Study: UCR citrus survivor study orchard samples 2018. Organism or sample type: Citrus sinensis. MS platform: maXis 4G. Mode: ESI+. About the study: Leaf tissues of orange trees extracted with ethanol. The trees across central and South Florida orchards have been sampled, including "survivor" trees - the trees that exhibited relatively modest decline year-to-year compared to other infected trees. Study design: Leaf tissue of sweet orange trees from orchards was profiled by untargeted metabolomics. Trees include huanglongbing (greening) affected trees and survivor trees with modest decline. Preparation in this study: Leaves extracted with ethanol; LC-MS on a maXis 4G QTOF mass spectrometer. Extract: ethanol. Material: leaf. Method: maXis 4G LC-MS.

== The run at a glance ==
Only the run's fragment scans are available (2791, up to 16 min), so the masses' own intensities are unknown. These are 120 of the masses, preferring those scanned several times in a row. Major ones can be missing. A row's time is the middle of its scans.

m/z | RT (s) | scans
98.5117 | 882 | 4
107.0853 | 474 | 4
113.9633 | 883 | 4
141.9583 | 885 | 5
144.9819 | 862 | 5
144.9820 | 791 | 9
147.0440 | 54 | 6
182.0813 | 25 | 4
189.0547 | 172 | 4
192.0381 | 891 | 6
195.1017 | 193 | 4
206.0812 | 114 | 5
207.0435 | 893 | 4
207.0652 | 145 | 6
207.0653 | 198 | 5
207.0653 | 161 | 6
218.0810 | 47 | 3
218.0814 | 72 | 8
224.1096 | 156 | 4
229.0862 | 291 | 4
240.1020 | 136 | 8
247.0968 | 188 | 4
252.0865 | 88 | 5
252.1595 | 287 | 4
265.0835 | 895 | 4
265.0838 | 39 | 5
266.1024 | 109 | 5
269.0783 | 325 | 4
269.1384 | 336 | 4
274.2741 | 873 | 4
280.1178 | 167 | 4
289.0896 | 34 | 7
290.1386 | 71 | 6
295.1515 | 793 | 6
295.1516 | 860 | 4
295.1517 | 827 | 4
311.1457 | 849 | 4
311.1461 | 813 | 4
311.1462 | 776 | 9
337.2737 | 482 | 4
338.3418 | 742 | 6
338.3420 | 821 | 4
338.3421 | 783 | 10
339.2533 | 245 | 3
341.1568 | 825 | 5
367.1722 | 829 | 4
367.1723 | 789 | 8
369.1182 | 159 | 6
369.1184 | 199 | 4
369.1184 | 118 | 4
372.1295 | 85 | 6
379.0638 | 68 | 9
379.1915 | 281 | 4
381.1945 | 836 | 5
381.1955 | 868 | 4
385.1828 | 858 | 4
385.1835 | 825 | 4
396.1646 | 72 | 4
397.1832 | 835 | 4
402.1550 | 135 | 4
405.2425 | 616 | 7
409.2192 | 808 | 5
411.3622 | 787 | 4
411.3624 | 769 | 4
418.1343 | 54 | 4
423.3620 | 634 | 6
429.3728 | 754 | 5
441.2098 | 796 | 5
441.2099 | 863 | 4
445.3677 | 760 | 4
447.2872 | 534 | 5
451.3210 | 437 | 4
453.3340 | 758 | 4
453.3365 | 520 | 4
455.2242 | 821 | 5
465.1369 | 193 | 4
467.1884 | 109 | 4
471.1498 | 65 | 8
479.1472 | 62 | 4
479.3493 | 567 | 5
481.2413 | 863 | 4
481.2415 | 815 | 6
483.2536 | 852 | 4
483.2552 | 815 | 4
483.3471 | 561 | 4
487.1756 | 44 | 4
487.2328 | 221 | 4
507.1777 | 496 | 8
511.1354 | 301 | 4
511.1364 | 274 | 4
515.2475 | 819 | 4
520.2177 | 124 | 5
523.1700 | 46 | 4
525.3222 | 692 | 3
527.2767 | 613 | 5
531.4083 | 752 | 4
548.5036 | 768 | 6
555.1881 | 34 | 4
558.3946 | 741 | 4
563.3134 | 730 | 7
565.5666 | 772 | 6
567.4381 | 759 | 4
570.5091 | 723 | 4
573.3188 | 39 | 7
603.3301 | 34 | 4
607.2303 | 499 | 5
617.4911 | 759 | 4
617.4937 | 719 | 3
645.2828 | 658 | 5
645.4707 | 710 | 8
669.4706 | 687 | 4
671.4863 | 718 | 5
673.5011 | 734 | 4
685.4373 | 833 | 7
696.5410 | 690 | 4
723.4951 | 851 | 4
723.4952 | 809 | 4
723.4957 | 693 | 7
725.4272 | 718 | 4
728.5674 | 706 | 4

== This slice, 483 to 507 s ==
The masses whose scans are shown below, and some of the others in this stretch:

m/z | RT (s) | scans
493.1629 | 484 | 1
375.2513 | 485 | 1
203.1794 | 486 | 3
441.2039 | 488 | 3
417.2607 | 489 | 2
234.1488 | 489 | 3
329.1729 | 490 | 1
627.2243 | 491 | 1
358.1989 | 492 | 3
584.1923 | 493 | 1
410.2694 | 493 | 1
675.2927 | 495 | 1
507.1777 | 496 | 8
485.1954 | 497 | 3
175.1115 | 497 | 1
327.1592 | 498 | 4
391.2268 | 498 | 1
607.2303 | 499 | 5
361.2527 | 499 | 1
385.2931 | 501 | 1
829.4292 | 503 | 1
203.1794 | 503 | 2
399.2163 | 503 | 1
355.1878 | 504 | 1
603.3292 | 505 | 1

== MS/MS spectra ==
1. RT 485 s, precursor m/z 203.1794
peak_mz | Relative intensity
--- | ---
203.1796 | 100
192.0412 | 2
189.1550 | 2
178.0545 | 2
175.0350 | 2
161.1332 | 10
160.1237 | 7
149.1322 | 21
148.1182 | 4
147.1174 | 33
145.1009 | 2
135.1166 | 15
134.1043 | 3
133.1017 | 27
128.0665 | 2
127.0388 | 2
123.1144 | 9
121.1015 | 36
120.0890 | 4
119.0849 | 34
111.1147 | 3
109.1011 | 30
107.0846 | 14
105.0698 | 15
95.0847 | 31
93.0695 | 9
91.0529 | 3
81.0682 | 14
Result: Composition C15H23+; not identified further.
Peaks: 93.0695 = C7H9+ (loss of C8H14) | 95.0847 = C7H11+ (loss of C8H12) | 105.0698 = C8H9+ (loss of C7H14) | 107.0846 = C8H11+ (loss of C7H12) | 109.1011 = C8H13+ (loss of C7H10) | 119.0849 = C9H11+ (loss of C6H12) | 121.1015 = C9H13+ (loss of C6H10) | 133.1017 = C10H13+ (loss of C5H10) | 135.1166 = C10H15+ (loss of C5H8) | 145.1009 = C11H13+ (loss of C4H10) | 147.1174 = C11H15+ (loss of C4H8) | 149.1322 = C11H17+ (loss of C4H6) | 160.1237 = C12H16+• | 203.1796 = C15H23+ (precursor)

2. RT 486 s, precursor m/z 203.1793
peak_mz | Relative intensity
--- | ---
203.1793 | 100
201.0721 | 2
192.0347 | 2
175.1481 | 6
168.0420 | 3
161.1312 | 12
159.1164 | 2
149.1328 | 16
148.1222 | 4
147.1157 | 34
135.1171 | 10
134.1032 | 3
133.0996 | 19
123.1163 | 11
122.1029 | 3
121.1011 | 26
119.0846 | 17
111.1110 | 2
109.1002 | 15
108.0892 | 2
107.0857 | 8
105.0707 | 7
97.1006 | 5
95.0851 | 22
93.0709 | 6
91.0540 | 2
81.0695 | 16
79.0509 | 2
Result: Composition C15H23+; not identified further.
Peaks: 81.0695 = C6H9+ (loss of C9H14) | 91.0540 = C7H7+ (loss of C8H16) | 95.0851 = C7H11+ (loss of C8H12) | 97.1006 = C7H13+ (loss of C8H10) | 105.0707 = C8H9+ (loss of C7H14) | 107.0857 = C8H11+ (loss of C7H12) | 109.1002 = C8H13+ (loss of C7H10) | 119.0846 = C9H11+ (loss of C6H12) | 121.1011 = C9H13+ (loss of C6H10) | 123.1163 = C9H15+ (loss of C6H8) | 135.1171 = C10H15+ (loss of C5H8) | 147.1157 = C11H15+ (loss of C4H8) | 149.1328 = C11H17+ (loss of C4H6) | 159.1164 = C12H15+ (loss of C3H8) | 161.1312 = C12H17+ (loss of C3H6) | 175.1481 = C13H19+ (loss of C2H4) | 203.1793 = C15H23+ (precursor)

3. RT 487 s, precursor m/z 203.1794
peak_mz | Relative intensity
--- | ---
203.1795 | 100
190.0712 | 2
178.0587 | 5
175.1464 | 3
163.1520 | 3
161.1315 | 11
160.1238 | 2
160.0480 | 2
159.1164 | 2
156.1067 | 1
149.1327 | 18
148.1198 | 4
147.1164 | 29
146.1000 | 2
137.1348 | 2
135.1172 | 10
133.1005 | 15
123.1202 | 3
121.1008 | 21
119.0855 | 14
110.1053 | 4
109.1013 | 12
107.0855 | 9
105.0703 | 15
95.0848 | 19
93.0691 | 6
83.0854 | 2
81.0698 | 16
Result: Composition C15H23+; not identified further.
Peaks: 81.0698 = C6H9+ (loss of C9H14) | 83.0854 = C6H11+ (loss of C9H12) | 93.0691 = C7H9+ (loss of C8H14) | 95.0848 = C7H11+ (loss of C8H12) | 105.0703 = C8H9+ (loss of C7H14) | 107.0855 = C8H11+ (loss of C7H12) | 109.1013 = C8H13+ (loss of C7H10) | 119.0855 = C9H11+ (loss of C6H12) | 121.1008 = C9H13+ (loss of C6H10) | 133.1005 = C10H13+ (loss of C5H10) | 135.1172 = C10H15+ (loss of C5H8) | 147.1164 = C11H15+ (loss of C4H8) | 149.1327 = C11H17+ (loss of C4H6) | 159.1164 = C12H15+ (loss of C3H8) | 161.1315 = C12H17+ (loss of C3H6) | 203.1795 = C15H23+ (precursor)

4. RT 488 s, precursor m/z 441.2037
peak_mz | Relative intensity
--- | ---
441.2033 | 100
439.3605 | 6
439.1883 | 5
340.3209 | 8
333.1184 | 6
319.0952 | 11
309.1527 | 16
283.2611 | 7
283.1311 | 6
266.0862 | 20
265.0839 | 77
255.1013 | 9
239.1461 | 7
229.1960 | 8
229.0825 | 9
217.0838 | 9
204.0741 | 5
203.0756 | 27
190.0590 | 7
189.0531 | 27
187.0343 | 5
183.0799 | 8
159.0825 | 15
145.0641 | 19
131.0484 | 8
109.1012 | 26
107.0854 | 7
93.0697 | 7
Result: By mass alone: 109.1012 C8H13+, 107.0854 C8H11+, 93.0697 C7H9+. Formula: undetermined. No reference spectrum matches.

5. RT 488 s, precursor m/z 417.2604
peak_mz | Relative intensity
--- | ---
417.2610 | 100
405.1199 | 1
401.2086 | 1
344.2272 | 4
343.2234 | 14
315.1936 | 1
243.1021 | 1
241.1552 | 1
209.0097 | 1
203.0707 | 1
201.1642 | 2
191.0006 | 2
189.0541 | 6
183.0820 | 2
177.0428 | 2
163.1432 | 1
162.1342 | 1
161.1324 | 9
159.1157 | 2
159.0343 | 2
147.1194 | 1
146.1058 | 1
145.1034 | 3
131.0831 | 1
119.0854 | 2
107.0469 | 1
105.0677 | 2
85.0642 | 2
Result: C23H38NaO5+; most likely C23H38O5 as [M+Na]+. No structure assigned. Class: Prenol lipids.
Peaks: 85.0642 = C5H9O+ | 107.0469 = C5H8NaO+ | 119.0854 = C9H11+ | 159.1157 = C12H15+ | 161.1324 = C12H17+ | 189.0541 = C11H9O3+ | 201.1642 = C15H21+ | 203.0707 = C12H11O3+ | 241.1552 = C15H22NaO+ (loss of C8H16O4) | 343.2234 = C20H32NaO3+ (loss of C3H6O2) | 417.2610 = C23H38NaO5+ (precursor)

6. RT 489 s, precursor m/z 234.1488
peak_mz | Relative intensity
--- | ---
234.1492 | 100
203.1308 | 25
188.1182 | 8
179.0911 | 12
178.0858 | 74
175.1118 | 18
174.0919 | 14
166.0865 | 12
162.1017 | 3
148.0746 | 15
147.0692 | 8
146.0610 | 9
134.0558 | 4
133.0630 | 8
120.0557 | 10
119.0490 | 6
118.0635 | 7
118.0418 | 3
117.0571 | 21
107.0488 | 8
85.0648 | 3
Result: Composition C14H20NO2+; not identified further.
Peaks: 85.0648 = C5H9O+ (loss of C9H11NO) | 107.0488 = C7H7O+ (loss of C7H13NO) | 117.0571 = C8H7N+• | 119.0490 = C8H7O+ (loss of C6H13NO) | 148.0746 = C9H10NO+ (loss of C5H10O) | 166.0865 = C9H12NO2+ (loss of C5H8) | 174.0919 = C11H12NO+ (loss of C3H8O) | 175.1118 = C12H15O+ (loss of C2H5NO) | 178.0858 = C10H12NO2+ (loss of C4H8) | 203.1308 = C13H17NO+• | 234.1492 = C14H20NO2+ (precursor)

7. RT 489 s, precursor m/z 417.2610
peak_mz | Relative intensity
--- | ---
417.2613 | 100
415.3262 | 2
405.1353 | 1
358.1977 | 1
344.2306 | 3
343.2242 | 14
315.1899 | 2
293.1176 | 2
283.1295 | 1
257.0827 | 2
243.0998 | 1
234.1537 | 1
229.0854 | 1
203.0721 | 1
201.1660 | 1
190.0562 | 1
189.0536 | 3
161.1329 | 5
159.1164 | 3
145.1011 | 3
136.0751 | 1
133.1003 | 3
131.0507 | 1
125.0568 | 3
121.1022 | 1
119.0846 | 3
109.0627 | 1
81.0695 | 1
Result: Composition C23H38NaO5+; not identified further.
Peaks: 81.0695 = C6H9+ | 109.0627 = C5H10NaO+ | 119.0846 = C9H11+ | 125.0568 = C5H10NaO2+ | 133.1003 = C10H13+ | 145.1011 = C11H13+ | 159.1164 = C12H15+ | 161.1329 = C12H17+ | 189.0536 = C11H9O3+ | 243.0998 = C13H16NaO3+ (loss of C10H22O2) | 343.2242 = C20H32NaO3+ (loss of C3H6O2) | 417.2613 = C23H38NaO5+ (precursor)

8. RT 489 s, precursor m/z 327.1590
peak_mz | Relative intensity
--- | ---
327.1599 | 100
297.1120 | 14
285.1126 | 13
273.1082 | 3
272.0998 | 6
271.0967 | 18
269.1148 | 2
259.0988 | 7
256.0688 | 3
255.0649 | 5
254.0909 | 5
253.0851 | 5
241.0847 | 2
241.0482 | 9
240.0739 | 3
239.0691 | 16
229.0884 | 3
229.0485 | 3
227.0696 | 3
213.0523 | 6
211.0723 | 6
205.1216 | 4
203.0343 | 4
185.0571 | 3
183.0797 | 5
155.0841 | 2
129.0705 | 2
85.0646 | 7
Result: C20H23O4+; most likely C20H22O4 as [M+H]+. No structure assigned.
Peaks: 85.0646 = C5H9O+ | 129.0705 = C10H9+ (loss of C10H14O4) | 183.0797 = C13H11O+ (loss of C7H12O3) | 203.0343 = C11H7O4+ (loss of C9H16) | 205.1216 = C13H17O2+ (loss of C7H6O2) | 227.0696 = C14H11O3+ (loss of C6H12O) | 229.0485 = C13H9O4+ (loss of C7H14) | 239.0691 = C15H11O3+ (loss of C5H12O) | 241.0482 = C14H9O4+ (loss of C6H14) | 241.0847 = C15H13O3+ (loss of C5H10O) | 253.0851 = C16H13O3+ (loss of C4H10O) | 255.0649 = C15H11O4+ (loss of C5H12) | 271.0967 = C16H15O4+ (loss of C4H8) | 285.1126 = C17H17O4+ (loss of C3H6) | 297.1120 = C18H17O4+ (loss of C2H6) | 327.1599 = C20H23O4+ (precursor)
Ranked candidates for C20H22O4 [M+H]+: Dentatin, C=CC(C)(C)c1c2c(c(OC)c3ccc(=O)oc13)C=CC(C)(C)O2: 0.29 | C=CC(C)(C)c1c(OC)c2c(c3ccc(=O)oc13)OC(C)(C)C=C2: 0.17 | not listed: 0.54

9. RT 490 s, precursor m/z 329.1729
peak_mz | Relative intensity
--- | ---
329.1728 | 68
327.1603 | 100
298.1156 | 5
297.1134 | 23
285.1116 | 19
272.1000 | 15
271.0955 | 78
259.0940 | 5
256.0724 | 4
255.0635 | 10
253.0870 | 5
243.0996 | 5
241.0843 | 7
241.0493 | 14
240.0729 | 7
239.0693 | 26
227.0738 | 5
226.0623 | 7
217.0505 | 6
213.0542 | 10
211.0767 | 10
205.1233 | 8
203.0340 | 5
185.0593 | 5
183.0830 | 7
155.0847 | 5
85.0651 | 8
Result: By mass alone: 155.0847 C12H11+, 85.0651 C5H9O+. Formula: undetermined. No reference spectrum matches.

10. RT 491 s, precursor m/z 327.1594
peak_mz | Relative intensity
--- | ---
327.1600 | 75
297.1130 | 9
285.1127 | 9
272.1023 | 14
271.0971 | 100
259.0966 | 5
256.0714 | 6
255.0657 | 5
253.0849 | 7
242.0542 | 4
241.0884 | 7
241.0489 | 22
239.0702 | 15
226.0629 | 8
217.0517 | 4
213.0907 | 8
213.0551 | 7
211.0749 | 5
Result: C20H23O4+; most likely C20H22O4 as [M+H]+. No structure assigned.
Peaks: 211.0749 = C14H11O2+ (loss of C6H12O2) | 213.0551 = C13H9O3+ (loss of C7H14O) | 213.0907 = C14H13O2+ (loss of C6H10O2) | 239.0702 = C15H11O3+ (loss of C5H12O) | 241.0489 = C14H9O4+ (loss of C6H14) | 253.0849 = C16H13O3+ (loss of C4H10O) | 255.0657 = C15H11O4+ (loss of C5H12) | 259.0966 = C15H15O4+ (loss of C5H8) | 271.0971 = C16H15O4+ (loss of C4H8) | 285.1127 = C17H17O4+ (loss of C3H6) | 327.1600 = C20H23O4+ (precursor)
Ranked candidates for C20H22O4 [M+H]+: Dentatin, C=CC(C)(C)c1c2c(c(OC)c3ccc(=O)oc13)C=CC(C)(C)O2: 0.29 | C=CC(C)(C)c1c(OC)c2c(c3ccc(=O)oc13)OC(C)(C)C=C2: 0.17 | not listed: 0.54

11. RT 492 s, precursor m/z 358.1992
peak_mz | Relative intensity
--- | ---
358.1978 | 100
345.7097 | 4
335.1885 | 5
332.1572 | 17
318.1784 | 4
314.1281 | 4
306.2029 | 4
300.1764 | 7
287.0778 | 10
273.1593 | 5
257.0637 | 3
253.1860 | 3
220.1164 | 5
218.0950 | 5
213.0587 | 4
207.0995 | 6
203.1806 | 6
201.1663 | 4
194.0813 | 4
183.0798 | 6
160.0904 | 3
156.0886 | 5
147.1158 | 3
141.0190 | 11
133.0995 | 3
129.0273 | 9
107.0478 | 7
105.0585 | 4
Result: Composition C19H29NNaO4+; not identified further. Another ion of the same compound would help confirm this.

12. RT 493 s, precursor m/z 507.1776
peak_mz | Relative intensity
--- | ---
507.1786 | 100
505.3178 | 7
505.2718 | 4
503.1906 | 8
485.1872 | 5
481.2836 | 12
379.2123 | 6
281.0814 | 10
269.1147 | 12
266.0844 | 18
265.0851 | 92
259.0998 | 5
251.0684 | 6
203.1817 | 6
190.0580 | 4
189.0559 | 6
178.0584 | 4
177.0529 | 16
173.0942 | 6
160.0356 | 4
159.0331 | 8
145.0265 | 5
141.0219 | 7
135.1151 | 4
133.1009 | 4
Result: Tentative composition C30H28NaO6+. A better scan would help confirm this.
Peaks: 133.1009 = C10H13+ | 145.0265 = C7H6NaO2+ | 173.0942 = C10H14NaO+ | 177.0529 = C8H10NaO3+ | 251.0684 = C14H12NaO3+ | 265.0851 = C17H13O3+ | 269.1147 = C15H18NaO3+ | 281.0814 = C17H13O4+ | 507.1786 = C30H28NaO6+ (precursor)

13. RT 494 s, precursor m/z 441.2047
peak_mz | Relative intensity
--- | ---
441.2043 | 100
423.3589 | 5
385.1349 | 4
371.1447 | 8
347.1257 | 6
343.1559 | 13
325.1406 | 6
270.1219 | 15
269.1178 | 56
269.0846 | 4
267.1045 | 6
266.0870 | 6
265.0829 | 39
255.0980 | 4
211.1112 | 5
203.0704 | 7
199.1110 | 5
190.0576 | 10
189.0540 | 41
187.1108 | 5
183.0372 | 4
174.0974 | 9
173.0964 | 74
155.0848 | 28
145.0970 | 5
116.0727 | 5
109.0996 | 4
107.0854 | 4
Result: By mass alone: 155.0848 C12H11+, 145.0970 C6H13N2O2+, 107.0854 C8H11+. Formula: undetermined. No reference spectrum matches.

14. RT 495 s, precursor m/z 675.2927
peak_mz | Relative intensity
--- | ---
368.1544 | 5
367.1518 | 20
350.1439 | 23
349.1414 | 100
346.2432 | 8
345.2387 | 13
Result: Tentative composition C40H44NaO8+.
Peaks: 345.2387 = C20H34NaO3+

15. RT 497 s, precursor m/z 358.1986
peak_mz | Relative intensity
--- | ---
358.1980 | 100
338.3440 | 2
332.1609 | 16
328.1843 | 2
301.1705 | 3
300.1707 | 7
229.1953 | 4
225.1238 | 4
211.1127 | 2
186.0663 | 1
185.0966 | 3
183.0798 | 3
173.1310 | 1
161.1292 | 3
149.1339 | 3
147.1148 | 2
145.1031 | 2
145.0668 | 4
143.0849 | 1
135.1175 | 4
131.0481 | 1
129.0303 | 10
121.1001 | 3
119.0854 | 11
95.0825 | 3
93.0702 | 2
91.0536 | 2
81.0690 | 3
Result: Tentative composition C19H29NNaO4+.
Peaks: 81.0690 = C6H9+ | 91.0536 = C7H7+ | 93.0702 = C7H9+ | 119.0854 = C9H11+ | 121.1001 = C9H13+ | 129.0303 = C7H6NaO+ | 131.0481 = C9H7O+ | 135.1175 = C10H15+ | 143.0849 = C11H11+ | 183.0798 = C13H11O+ | 185.0966 = C13H13O+ | 225.1238 = C14H18NaO+ (loss of C5H11NO3) | 229.1953 = C17H25+ (loss of C2H4NNaO4) | 300.1707 = C19H24O3+•

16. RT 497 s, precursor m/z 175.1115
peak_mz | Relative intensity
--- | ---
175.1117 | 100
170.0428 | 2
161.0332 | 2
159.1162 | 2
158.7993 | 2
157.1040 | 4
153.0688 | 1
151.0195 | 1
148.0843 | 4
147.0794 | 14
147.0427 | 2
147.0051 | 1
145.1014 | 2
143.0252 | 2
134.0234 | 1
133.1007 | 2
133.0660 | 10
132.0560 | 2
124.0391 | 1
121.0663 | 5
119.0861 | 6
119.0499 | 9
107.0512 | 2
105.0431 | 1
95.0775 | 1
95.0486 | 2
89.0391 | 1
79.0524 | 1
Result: C12H15O+; most likely C12H14O as [M+H]+. No structure assigned.

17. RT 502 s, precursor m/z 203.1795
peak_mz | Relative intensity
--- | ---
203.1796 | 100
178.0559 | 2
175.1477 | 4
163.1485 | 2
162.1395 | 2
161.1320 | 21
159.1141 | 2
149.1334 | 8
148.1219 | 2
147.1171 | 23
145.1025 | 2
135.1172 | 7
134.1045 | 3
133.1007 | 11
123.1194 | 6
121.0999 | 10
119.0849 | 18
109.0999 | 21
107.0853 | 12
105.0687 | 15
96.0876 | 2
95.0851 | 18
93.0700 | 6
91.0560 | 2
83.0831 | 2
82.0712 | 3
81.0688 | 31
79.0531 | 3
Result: Composition C15H23+; not identified further.
Peaks: 81.0688 = C6H9+ (loss of C9H14) | 93.0700 = C7H9+ (loss of C8H14) | 95.0851 = C7H11+ (loss of C8H12) | 107.0853 = C8H11+ (loss of C7H12) | 119.0849 = C9H11+ (loss of C6H12) | 133.1007 = C10H13+ (loss of C5H10) | 135.1172 = C10H15+ (loss of C5H8) | 147.1171 = C11H15+ (loss of C4H8) | 161.1320 = C12H17+ (loss of C3H6) | 163.1485 = C12H19+ (loss of C3H4) | 175.1477 = C13H19+ (loss of C2H4) | 203.1796 = C15H23+ (precursor)

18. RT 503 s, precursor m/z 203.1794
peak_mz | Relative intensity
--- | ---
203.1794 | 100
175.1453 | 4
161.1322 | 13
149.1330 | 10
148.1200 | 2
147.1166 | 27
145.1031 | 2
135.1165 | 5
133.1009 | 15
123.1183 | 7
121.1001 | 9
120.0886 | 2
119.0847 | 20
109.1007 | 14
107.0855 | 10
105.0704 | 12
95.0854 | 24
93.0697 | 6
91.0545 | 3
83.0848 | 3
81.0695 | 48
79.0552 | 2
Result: Composition C15H23+; not identified further.
Peaks: 81.0695 = C6H9+ (loss of C9H14) | 83.0848 = C6H11+ (loss of C9H12) | 91.0545 = C7H7+ (loss of C8H16) | 93.0697 = C7H9+ (loss of C8H14) | 95.0854 = C7H11+ (loss of C8H12) | 105.0704 = C8H9+ (loss of C7H14) | 107.0855 = C8H11+ (loss of C7H12) | 109.1007 = C8H13+ (loss of C7H10) | 119.0847 = C9H11+ (loss of C6H12) | 121.1001 = C9H13+ (loss of C6H10) | 133.1009 = C10H13+ (loss of C5H10) | 135.1165 = C10H15+ (loss of C5H8) | 147.1166 = C11H15+ (loss of C4H8) | 149.1330 = C11H17+ (loss of C4H6) | 161.1322 = C12H17+ (loss of C3H6) | 203.1794 = C15H23+ (precursor)

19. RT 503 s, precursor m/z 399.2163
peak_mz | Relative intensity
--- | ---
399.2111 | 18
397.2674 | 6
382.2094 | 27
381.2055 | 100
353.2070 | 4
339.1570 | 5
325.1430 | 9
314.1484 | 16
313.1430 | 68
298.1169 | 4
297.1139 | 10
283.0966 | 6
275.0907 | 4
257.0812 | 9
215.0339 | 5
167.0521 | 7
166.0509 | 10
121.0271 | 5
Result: C24H31O5+; most likely C24H30O5 as [M+H]+. No structure assigned. Class: Coumarins and derivatives.
Peaks: 215.0339 = C12H7O4+ (loss of C12H24O) | 257.0812 = C15H13O4+ (loss of C9H18O) | 275.0907 = C15H15O5+ (loss of C9H16) | 283.0966 = C17H15O4+ (loss of C7H16O) | 313.1430 = C19H21O4+ (loss of C5H10O) | 325.1430 = C20H21O4+ (loss of C4H10O) | 339.1570 = C21H23O4+ (loss of C3H8O) | 381.2055 = C24H29O4+ (loss of H2O) | 399.2111 = C24H31O5+ (precursor)

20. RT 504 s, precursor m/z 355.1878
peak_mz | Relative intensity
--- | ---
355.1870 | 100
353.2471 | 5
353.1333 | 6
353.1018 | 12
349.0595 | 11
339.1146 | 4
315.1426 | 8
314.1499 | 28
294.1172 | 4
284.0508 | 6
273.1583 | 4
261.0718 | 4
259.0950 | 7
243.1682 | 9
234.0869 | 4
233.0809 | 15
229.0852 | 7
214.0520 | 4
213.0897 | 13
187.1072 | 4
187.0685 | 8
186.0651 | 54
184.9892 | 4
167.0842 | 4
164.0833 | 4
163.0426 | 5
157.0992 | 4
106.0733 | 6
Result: Tentative composition C20H28NaO4+.

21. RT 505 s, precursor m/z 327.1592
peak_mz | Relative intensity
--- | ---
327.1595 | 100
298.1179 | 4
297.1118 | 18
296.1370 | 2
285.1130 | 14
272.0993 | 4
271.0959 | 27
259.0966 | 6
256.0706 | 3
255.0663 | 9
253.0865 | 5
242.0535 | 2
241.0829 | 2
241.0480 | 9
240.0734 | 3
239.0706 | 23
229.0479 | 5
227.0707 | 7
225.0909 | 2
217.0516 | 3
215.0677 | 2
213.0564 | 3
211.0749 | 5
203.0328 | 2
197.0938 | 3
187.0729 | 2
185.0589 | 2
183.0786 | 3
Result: C20H23O4+; most likely C20H22O4 as [M+H]+. No structure assigned.
Peaks: 185.0589 = C12H9O2+ (loss of C8H14O2) | 203.0328 = C11H7O4+ (loss of C9H16) | 211.0749 = C14H11O2+ (loss of C6H12O2) | 225.0909 = C15H13O2+ (loss of C5H10O2) | 227.0707 = C14H11O3+ (loss of C6H12O) | 239.0706 = C15H11O3+ (loss of C5H12O) | 241.0480 = C14H9O4+ (loss of C6H14) | 253.0865 = C16H13O3+ (loss of C4H10O) | 259.0966 = C15H15O4+ (loss of C5H8) | 271.0959 = C16H15O4+ (loss of C4H8) | 297.1118 = C18H17O4+ (loss of C2H6) | 327.1595 = C20H23O4+ (precursor)
Ranked candidates for C20H22O4 [M+H]+: Dentatin, C=CC(C)(C)c1c2c(c(OC)c3ccc(=O)oc13)C=CC(C)(C)O2: 0.29 | C=CC(C)(C)c1c(OC)c2c(c3ccc(=O)oc13)OC(C)(C)C=C2: 0.17 | not listed: 0.54

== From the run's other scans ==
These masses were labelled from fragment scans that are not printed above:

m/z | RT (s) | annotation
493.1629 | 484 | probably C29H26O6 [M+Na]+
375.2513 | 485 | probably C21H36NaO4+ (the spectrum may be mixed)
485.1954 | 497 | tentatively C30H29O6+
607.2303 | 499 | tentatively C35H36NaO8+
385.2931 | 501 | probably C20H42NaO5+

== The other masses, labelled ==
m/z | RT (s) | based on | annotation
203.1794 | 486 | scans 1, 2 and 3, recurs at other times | C15H23+ (perhaps background, or a peak's tail)
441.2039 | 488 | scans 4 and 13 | not assigned
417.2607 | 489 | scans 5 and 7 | probably C23H38O5 [M+Na]+
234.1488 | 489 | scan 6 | C14H20NO2+
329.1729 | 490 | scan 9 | not assigned
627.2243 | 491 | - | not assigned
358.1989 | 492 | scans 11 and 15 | probably C19H29NNaO4+
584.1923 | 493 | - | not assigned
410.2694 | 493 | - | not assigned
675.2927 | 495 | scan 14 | tentatively C40H44NaO8+
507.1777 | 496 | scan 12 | tentatively C30H28NaO6+
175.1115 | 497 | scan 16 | probably C12H14O [M+H]+
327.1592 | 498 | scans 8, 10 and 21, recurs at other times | probably C20H22O4 [M+H]+ (perhaps background, or a peak's tail)
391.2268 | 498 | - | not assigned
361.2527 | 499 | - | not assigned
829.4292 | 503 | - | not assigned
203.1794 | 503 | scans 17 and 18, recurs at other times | C15H23+ (perhaps background, or a peak's tail)
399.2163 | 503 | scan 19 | probably C24H30O5 [M+H]+
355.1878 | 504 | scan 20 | tentatively C20H28NaO4+
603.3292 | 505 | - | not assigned